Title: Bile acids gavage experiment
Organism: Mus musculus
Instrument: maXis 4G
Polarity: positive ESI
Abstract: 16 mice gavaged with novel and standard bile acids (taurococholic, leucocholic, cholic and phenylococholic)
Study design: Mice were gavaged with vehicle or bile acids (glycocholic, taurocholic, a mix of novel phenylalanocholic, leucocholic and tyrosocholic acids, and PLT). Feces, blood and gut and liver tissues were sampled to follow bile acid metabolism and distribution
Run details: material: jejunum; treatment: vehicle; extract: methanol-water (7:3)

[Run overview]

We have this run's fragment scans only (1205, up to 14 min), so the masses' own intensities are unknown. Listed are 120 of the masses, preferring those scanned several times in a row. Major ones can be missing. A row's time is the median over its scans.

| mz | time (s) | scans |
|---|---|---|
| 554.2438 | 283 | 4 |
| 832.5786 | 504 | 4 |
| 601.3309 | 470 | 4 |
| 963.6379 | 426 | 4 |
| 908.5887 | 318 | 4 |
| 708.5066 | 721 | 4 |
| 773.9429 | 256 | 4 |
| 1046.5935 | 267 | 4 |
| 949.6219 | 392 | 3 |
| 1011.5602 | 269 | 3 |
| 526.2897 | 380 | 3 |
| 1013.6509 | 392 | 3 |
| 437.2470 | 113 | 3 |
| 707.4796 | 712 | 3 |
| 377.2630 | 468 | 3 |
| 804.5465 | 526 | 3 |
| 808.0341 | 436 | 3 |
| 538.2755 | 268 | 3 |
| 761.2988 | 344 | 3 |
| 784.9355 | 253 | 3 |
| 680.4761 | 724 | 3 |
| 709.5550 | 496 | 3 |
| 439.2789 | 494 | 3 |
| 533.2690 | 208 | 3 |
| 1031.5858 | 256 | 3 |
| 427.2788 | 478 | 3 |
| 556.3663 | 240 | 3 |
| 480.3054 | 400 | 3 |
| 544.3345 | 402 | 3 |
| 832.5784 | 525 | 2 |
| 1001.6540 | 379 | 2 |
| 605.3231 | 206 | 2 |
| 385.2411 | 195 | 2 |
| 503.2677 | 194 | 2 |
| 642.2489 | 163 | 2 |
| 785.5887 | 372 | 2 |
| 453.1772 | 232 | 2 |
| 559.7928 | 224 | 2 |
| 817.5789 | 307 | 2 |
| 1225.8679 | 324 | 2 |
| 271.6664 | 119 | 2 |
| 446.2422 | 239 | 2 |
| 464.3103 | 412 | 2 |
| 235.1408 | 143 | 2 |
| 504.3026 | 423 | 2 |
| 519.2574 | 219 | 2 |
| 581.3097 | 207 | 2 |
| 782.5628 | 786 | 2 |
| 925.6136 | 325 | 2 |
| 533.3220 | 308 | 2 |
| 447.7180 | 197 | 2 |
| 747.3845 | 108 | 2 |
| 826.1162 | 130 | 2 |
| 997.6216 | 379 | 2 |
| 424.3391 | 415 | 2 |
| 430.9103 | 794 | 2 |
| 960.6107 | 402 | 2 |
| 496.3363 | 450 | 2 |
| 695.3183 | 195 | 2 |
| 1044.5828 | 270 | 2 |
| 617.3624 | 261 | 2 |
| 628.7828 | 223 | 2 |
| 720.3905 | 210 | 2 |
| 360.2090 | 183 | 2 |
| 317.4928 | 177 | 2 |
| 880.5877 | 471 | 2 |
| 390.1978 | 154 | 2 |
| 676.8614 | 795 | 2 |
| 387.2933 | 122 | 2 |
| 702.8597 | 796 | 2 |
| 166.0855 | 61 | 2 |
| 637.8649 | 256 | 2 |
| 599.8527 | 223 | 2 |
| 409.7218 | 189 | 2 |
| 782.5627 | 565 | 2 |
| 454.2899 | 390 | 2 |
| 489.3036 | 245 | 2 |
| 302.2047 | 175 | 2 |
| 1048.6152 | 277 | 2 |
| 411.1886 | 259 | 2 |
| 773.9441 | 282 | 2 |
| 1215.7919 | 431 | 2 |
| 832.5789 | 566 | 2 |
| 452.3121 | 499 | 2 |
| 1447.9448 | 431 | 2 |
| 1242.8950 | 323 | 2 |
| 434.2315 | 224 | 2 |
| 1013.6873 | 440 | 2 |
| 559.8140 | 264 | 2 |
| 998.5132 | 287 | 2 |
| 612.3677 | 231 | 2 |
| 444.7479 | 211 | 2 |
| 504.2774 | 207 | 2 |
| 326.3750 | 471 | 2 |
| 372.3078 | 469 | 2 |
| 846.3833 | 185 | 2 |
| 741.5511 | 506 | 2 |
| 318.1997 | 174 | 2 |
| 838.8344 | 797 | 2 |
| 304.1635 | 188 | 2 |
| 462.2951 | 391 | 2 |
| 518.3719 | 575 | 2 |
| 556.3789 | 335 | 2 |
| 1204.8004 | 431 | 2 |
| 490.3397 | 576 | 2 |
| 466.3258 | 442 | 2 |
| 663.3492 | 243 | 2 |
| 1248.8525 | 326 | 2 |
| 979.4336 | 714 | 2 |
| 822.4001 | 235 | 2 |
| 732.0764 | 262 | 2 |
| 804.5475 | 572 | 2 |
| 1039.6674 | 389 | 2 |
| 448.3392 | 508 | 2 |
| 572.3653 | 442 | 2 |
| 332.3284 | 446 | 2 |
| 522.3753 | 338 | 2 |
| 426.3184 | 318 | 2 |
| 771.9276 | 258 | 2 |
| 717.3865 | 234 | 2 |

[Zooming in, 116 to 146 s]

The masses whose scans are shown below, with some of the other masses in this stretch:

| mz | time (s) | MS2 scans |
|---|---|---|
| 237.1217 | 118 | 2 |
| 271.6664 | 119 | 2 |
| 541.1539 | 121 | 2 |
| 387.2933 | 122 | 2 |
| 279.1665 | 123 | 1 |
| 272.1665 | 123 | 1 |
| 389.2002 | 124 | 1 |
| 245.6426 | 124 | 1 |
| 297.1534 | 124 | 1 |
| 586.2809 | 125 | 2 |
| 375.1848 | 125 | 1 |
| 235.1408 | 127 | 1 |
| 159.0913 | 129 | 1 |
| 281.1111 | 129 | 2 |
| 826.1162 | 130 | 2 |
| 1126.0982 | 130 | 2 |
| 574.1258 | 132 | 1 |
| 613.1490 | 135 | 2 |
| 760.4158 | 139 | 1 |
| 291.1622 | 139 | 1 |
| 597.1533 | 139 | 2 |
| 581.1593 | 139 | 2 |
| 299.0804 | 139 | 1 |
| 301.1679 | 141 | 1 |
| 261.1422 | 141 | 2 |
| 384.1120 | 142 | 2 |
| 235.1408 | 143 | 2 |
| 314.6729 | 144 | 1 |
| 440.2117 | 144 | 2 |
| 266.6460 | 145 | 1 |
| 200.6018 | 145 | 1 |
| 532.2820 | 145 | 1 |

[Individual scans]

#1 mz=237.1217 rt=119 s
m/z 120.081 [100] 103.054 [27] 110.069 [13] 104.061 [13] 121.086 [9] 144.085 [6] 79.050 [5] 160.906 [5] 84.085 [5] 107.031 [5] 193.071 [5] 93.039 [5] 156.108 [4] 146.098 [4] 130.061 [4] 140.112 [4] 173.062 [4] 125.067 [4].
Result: Likely formula C12H16N2O3 ([M+H]+, ion C12H17N2O3+). A better scan would help confirm this. Estimated probability 0.89.
Peaks:
- m/z 103.054 C8H7+
- m/z 104.061 C8H8+•
- m/z 120.081 C8H10N+

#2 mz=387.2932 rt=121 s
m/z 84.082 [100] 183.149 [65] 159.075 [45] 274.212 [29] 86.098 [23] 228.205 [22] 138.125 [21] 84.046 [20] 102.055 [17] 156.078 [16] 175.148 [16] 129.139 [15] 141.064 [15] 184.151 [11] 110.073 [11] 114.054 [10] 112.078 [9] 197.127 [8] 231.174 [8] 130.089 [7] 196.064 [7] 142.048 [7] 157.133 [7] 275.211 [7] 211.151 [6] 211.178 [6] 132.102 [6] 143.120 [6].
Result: Tentative composition C19H39N4O4+. A better scan would help confirm this. Estimated probability 0.61.
Peaks:
- m/z 102.055 C4H8NO2+
- m/z 129.139 C7H17N2+
- m/z 132.102 C6H14NO2+
- m/z 157.133 C8H17N2O+
- m/z 159.075 C6H11N2O3+
- m/z 175.148 C13H19+
- m/z 183.149 C10H19N2O+
- m/z 231.174 C16H23O+
- m/z 274.212 C13H28N3O3+
- m/z 275.211 C17H27N2O+

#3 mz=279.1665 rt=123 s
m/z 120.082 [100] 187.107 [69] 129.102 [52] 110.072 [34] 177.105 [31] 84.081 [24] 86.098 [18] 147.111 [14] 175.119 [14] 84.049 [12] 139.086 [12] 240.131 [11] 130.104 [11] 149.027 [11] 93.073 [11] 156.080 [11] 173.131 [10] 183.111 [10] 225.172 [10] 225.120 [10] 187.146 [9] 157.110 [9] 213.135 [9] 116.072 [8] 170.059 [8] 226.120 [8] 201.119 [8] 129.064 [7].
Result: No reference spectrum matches. Formula: undetermined. By mass alone: 129.102 C6H13N2O+, 84.081 C5H10N+. Possible markers: 84.081 (lysine or pipecolate immonium).

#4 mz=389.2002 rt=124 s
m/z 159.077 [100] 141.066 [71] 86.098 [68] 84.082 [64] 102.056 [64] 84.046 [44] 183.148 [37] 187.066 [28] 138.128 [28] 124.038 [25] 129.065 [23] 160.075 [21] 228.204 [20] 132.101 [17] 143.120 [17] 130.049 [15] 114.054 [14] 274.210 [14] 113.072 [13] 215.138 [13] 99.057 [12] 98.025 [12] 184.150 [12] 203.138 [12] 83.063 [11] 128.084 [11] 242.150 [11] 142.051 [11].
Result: Tentative composition C16H29N4O7+. Estimated probability 0.53.
Peaks:
- m/z 102.056 C4H8NO2+
- m/z 124.038 C6H6NO2+
- m/z 129.065 C5H9N2O2+
- m/z 130.049 C5H8NO3+
- m/z 132.101 C6H14NO2+
- m/z 138.128 C9H16N+
- m/z 141.066 C6H9N2O2+
- m/z 159.077 C6H11N2O3+
- m/z 160.075 C10H10NO+
- m/z 183.148 C10H19N2O+
- m/z 203.138 C9H19N2O3+
- m/z 215.138 C10H19N2O3+
- m/z 242.150 C11H20N3O3+

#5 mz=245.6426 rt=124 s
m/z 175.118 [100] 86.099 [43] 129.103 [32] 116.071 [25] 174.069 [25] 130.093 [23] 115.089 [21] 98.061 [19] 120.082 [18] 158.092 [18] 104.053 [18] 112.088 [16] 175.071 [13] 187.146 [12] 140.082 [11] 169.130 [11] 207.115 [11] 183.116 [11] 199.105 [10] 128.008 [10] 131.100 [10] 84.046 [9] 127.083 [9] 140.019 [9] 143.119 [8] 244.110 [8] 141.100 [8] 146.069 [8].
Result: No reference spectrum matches. Formula: undetermined.

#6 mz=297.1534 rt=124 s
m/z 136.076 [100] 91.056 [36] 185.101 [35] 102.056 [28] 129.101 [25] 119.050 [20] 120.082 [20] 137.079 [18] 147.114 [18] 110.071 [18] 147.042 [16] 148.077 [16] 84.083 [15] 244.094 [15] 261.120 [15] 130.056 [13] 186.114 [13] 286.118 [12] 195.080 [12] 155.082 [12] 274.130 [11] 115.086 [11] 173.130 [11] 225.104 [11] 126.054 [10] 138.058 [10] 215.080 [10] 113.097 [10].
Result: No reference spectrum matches. Formula: undetermined. By mass alone: 115.086 C5H11N2O+, 102.056 C4H8NO2+.

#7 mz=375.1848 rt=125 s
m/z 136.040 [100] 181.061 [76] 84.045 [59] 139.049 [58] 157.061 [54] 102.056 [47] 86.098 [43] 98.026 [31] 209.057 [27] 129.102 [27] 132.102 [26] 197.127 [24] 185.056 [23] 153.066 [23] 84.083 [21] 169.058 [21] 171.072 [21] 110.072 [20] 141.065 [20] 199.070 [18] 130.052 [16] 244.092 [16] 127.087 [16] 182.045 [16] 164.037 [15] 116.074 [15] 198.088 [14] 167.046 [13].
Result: Likely formula C15H26N4O7 ([M+H]+, ion C15H27N4O7+). A better scan would help confirm this. Estimated probability 0.92.
Peaks:
- m/z 127.087 C6H11N2O+
- m/z 129.102 C6H13N2O+
- m/z 130.052 C8H6N2+•
- m/z 132.102 C6H14NO2+
- m/z 136.040 C7H6NO2+
- m/z 139.049 C6H7N2O2+
- m/z 141.065 C6H9N2O2+
- m/z 153.066 C7H9N2O2+
- m/z 157.061 C6H9N2O3+
- m/z 181.061 C8H9N2O3+
- m/z 182.045 C8H8NO4+
- m/z 185.056 C7H9N2O4+
- m/z 197.127 C10H17N2O2+
- m/z 198.088 C8H12N3O3+
- m/z 199.070 C8H11N2O4+
- m/z 244.092 C9H14N3O5+

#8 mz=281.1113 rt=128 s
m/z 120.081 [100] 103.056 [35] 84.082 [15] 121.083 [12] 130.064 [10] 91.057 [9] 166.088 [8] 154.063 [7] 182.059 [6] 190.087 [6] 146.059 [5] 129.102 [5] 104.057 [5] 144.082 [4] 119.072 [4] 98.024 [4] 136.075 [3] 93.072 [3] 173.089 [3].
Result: Likely formula C13H16N2O5 ([M+H]+, ion C13H17N2O5+). Estimated probability 0.92. Likely class: Carboxylic acids and derivatives.
Peaks:
- m/z 84.082 C5H10N+
- m/z 120.081 C8H10N+
- m/z 129.102 C6H13N2O+
- m/z 130.064 C9H8N+
- m/z 182.059 C12H8NO+
- m/z 190.087 C11H12NO2+ (C2H5NO3 lost)
Ranked candidates for C13H16N2O5 [M+H]+:
- 0.23 H-phe-asp-oh, NC(Cc1ccccc1)C(=O)NC(CC(=O)O)C(=O)O
- 0.04 Asp-Phe, NC(CC(=O)O)C(=O)NC(Cc1ccccc1)C(=O)O
- 0.03 CC(NC(=O)NC(Cc1ccccc1)C(=O)O)C(=O)O (in silico)
- 0.70 something else

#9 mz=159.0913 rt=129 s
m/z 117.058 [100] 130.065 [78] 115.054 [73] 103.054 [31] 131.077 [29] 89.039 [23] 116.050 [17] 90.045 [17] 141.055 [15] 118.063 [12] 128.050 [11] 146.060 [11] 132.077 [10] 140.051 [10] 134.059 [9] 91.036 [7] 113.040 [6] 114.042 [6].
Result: Likely formula C10H10N2 ([M+H]+, ion C10H11N2+). Estimated probability 0.88. Likely class: Indoles and derivatives.
Peaks:
- m/z 89.039 C7H5+ (C3H6N2 lost)
- m/z 90.045 C7H6+•
- m/z 103.054 C8H7+ (C2H4N2 lost)
- m/z 115.054 C9H7+ (CH4N2 lost)
- m/z 116.050 C8H6N+ (C2H5N lost)
- m/z 117.058 C8H7N+•
- m/z 128.050 C9H6N+ (CH5N lost)
- m/z 130.065 C9H8N+ (CH3N lost)
Ranked candidates for C10H10N2 [M+H]+:
- 0.39 1,2,3,4-tetrahydropyrrolo[2,3-b]indole, c1ccc2c3c([nH]c2c1)NCC3
- 0.10 3-(aziridin-2-yl)-1H-indole, c1ccc2c(C3CN3)c[nH]c2c1
- 0.06 2-(1H-indol-3-yl)ethanimine, N=CCc1c[nH]c2ccccc12
- 0.45 something else

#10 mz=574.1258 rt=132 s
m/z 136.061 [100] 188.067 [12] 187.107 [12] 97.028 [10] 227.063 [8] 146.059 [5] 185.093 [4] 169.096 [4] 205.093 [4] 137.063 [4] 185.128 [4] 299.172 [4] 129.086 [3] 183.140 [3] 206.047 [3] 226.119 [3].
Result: Tentative composition C19H25N7O12P+. Estimated probability 0.84.
Peaks:
- m/z 97.028 C5H5O2+
- m/z 136.061 C5H6N5+
- m/z 185.093 C8H13N2O3+
- m/z 205.093 C6H13N4O4+

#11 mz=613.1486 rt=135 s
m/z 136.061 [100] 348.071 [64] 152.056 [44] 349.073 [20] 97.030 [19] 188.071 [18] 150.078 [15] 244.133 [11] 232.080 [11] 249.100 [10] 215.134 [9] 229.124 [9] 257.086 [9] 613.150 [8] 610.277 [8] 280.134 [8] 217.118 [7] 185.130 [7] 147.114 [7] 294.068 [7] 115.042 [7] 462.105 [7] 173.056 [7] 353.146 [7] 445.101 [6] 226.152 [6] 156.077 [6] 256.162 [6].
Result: Likely formula C20H25N10O11P ([M+H]+, ion C20H26N10O11P+). Estimated probability 0.76.
Peaks:
- m/z 156.077 C6H10N3O2+
- m/z 188.071 C11H10NO2+
- m/z 613.150 C20H26N10O11P+ (precursor)
Ranked candidates for C20H25N10O11P [M+H]+:
- 0.20 Nc1nc2c(ncn2C2OC(COP(=O)(O)OC3C(CO)OC(n4cnc5c(N)ncnc54)C3O)C(O)C2O)c(=O)[nH]1
- 0.18 Nc1nc2c(ncn2C2OC(CO)C(OP(=O)(O)OCC3OC(n4cnc5c(N)ncnc54)C(O)C3O)C2O)c(=O)[nH]1
- 0.15 Nc1nc2c(ncn2C2OC(CO)C(O)C2OP(=O)(O)OCC2OC(n3cnc4c(N)ncnc43)C(O)C2O)c(=O)[nH]1
- 0.04 Nc1ncc2ncn(C3OC(COP(=O)(O)OC4C(O)C(CO)OC4n4cnc5c(=O)[nH]c(N)nc54)C(O)C3O)c2n1
- 0.43 something else

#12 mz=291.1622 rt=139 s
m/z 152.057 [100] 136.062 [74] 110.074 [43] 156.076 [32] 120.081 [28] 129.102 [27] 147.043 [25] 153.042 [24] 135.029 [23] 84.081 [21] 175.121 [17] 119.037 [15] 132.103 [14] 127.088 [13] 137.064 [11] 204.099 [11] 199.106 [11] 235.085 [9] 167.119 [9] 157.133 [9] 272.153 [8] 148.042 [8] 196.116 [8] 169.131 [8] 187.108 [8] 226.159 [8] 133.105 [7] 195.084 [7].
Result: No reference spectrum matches. Formula: undetermined. By mass alone: 120.081 C8H10N+, 84.081 C5H10N+. Possible markers: 120.081 (phenylalanine immonium), 84.081 (lysine or pipecolate immonium).

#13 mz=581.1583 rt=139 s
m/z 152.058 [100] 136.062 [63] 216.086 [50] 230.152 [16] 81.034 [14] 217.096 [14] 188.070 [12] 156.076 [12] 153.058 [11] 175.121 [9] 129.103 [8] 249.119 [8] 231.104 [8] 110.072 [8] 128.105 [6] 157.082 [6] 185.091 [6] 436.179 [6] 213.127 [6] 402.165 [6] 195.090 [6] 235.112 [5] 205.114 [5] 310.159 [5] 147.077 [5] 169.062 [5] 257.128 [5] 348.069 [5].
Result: [M+H]+ of C20H25N10O9P; a weak lead is Nc1nc2c(ncn2C2CC(O)C(COP(=O)(O)OC3CC(n4cnc5c(N)ncnc54)OC3CO)O2)c(=O)[nH]1 or something close to it. Estimated probability 0.50. Likely class: Purine nucleotides.
Peaks:
- m/z 81.034 C5H5O+
- m/z 110.072 C5H8N3+
- m/z 129.103 C6H13N2O+
- m/z 136.062 C5H6N5+
- m/z 147.077 C5H11N2O3+
- m/z 156.076 C6H10N3O2+
- m/z 169.062 C5H14O4P+
- m/z 195.090 C6H16N2O3P+
Ranked candidates for C20H25N10O9P [M+H]+:
- 0.34 Nc1nc2c(ncn2C2CC(O)C(COP(=O)(O)OC3CC(n4cnc5c(N)ncnc54)OC3CO)O2)c(=O)[nH]1
- 0.07 Nc1nc2c(ncn2C2CC(OP(=O)(O)OCC3OC(n4cnc5c(N)ncnc54)CC3O)C(CO)O2)c(=O)[nH]1
- 0.07 Nc1ncc2ncn(C3CC(OP(=O)(O)OCC4OC(n5cnc6c(=O)[nH]c(N)nc65)CC4O)C(CO)O3)c2n1
- 0.05 Nc1nc2c(ncn2C2CC(O)C(COP(=O)(O)OCC3OC(n4cnc5c(N)ncnc54)CC3O)O2)c(=O)[nH]1
- 0.05 Nc1nc2c(ncn2C2OC(CO)CC2OP(=O)(O)OCC2OC(n3cnc4c(N)ncnc43)CC2O)c(=O)[nH]1
- 0.42 something else

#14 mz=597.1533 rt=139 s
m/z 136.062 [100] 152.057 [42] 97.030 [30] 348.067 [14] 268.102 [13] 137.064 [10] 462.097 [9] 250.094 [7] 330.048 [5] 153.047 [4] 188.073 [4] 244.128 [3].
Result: [M+H]+ of C20H25N10O10P; a weak lead is Nc1ncnc2c1ncn2C1OC(COP(=O)(O)OC2C(CO)OC(n3cnc4c(N)ncnc43)C2O)C(O)C1O or something close to it. Estimated probability 0.52. Likely class: Purine nucleotides.
Peaks:
- m/z 136.062 C5H6N5+
- m/z 152.057 C5H6N5O+
Ranked candidates for C20H25N10O10P [M+H]+:
- 0.32 Nc1ncnc2c1ncn2C1OC(COP(=O)(O)OC2C(CO)OC(n3cnc4c(N)ncnc43)C2O)C(O)C1O
- 0.10 Nc1ncnc2c1ncn2C1OC(COP(=O)(O)OC2C(O)C(CO)OC2n2cnc3c(N)ncnc32)C(O)C1O
- 0.04 Nc1ncnc2c1ncn2C1OC(COP(=O)(O)OCC2OC(n3cnc4c(N)ncnc43)C(O)C2O)C(O)C1O
- 0.04 COC1OC(n2cnc3c(N)ncnc32)C(O)C1OP(=O)(O)OCC1OC(n2cnc3c(N)ncnc32)C(O)C1O
- 0.50 something else

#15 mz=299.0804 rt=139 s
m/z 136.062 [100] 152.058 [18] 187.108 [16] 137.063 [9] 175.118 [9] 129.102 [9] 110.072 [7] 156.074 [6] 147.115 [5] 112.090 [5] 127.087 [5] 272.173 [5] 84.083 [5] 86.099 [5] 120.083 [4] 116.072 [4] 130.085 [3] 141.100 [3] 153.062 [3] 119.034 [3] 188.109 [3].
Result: Tentative composition C11H15N4O4S+. The call may need more than this one scan. Estimated probability 0.59.
Peaks:
- m/z 110.072 C5H8N3+
- m/z 127.087 C6H11N2O+
- m/z 136.062 C7H8N2O+•
- m/z 152.058 C7H8N2O2+•
Ranked candidates for C11H14N4O4S [M+H]+:
- 0.37 5'-Methylthioinosine, CSCC1OC(n2cnc3c(=O)[nH]cnc32)C(O)C1O
- 0.03 CSC1OC(Cn2cnc3c(=O)[nH]cnc32)C(O)C1O
- 0.60 something else

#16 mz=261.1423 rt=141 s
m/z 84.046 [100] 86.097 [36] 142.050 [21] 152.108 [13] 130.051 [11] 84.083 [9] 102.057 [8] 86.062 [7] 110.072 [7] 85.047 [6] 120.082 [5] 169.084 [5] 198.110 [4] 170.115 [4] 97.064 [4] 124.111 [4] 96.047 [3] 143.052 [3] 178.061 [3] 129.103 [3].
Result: Ion formula C11H21N2O5+; adduct and structure open. A better scan would help confirm this. Some main peaks are unassigned, so the spectrum may be mixed.

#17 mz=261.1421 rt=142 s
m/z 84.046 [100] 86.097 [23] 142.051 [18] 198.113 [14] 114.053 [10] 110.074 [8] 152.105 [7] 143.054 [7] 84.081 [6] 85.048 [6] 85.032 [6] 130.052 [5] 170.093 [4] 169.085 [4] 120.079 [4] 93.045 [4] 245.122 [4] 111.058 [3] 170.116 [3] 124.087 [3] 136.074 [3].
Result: Ion formula C11H21N2O5+; adduct and structure open. A better scan would help confirm this.

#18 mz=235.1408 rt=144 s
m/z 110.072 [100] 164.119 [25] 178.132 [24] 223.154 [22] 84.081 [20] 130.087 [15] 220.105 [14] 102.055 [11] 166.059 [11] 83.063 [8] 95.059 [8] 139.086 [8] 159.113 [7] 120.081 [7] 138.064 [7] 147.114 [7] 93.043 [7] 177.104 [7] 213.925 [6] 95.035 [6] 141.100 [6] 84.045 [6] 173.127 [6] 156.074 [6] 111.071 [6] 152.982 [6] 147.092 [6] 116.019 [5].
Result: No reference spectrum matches. Formula: undetermined. By mass alone: 159.113 C7H15N2O2+, 130.087 C6H12NO2+, 102.055 C4H8NO2+, 84.081 C5H10N+, 84.045 C4H6NO+. Possible markers: 84.081 (lysine or pipecolate immonium).

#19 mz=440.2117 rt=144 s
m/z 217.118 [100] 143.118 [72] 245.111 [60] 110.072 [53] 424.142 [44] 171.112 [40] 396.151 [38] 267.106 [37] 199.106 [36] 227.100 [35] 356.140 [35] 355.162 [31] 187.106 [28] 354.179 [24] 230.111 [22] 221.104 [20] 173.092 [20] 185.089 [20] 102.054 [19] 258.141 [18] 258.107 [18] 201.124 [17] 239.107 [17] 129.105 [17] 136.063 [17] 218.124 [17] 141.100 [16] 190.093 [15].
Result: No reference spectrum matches. Formula: undetermined. By mass alone: 173.092 C7H13N2O3+, 143.118 C7H15N2O+, 102.054 C4H8NO2+.

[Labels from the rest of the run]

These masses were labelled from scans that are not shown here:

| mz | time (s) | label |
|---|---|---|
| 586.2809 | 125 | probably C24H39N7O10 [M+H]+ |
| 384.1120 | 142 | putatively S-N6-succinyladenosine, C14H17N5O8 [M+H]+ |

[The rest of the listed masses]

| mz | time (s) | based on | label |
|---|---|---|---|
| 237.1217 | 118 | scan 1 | probably C12H16N2O3 [M+H]+ |
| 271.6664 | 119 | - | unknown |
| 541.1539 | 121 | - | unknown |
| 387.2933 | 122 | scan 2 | tentatively C19H39N4O4+ |
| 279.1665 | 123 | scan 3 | unknown |
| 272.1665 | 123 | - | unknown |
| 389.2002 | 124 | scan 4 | tentatively C16H29N4O7+ |
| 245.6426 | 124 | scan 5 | unknown |
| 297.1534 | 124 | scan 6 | unknown |
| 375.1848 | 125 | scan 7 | probably C15H26N4O7 [M+H]+ |
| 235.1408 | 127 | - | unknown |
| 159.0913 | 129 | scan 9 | probably C10H10N2 [M+H]+ |
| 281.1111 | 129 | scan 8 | probably C13H16N2O5 [M+H]+ |
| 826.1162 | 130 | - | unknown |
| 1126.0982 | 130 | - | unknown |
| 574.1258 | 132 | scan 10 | tentatively C19H25N7O12P+ |
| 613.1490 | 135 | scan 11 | probably C20H25N10O11P [M+H]+ |
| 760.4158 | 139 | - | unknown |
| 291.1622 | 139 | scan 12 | unknown |
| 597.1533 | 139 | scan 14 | tentatively Nc1ncnc2c1ncn2C1OC(COP(=O)(O)OC2C(CO)OC(n3cnc4c(N)ncnc43)C2O)C(O)C1O or an isomer, C20H25N10O10P [M+H]+ |
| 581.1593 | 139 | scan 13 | tentatively Nc1nc2c(ncn2C2CC(O)C(COP(=O)(O)OC3CC(n4cnc5c(N)ncnc54)OC3CO)O2)c(=O)[nH]1 or an isomer, C20H25N10O9P [M+H]+ |
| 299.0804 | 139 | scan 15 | tentatively C11H15N4O4S+ |
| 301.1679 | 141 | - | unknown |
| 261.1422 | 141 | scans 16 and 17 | probably C11H21N2O5+ (the spectrum may be mixed) |
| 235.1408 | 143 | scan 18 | unknown |
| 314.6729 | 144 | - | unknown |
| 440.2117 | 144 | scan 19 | unknown |
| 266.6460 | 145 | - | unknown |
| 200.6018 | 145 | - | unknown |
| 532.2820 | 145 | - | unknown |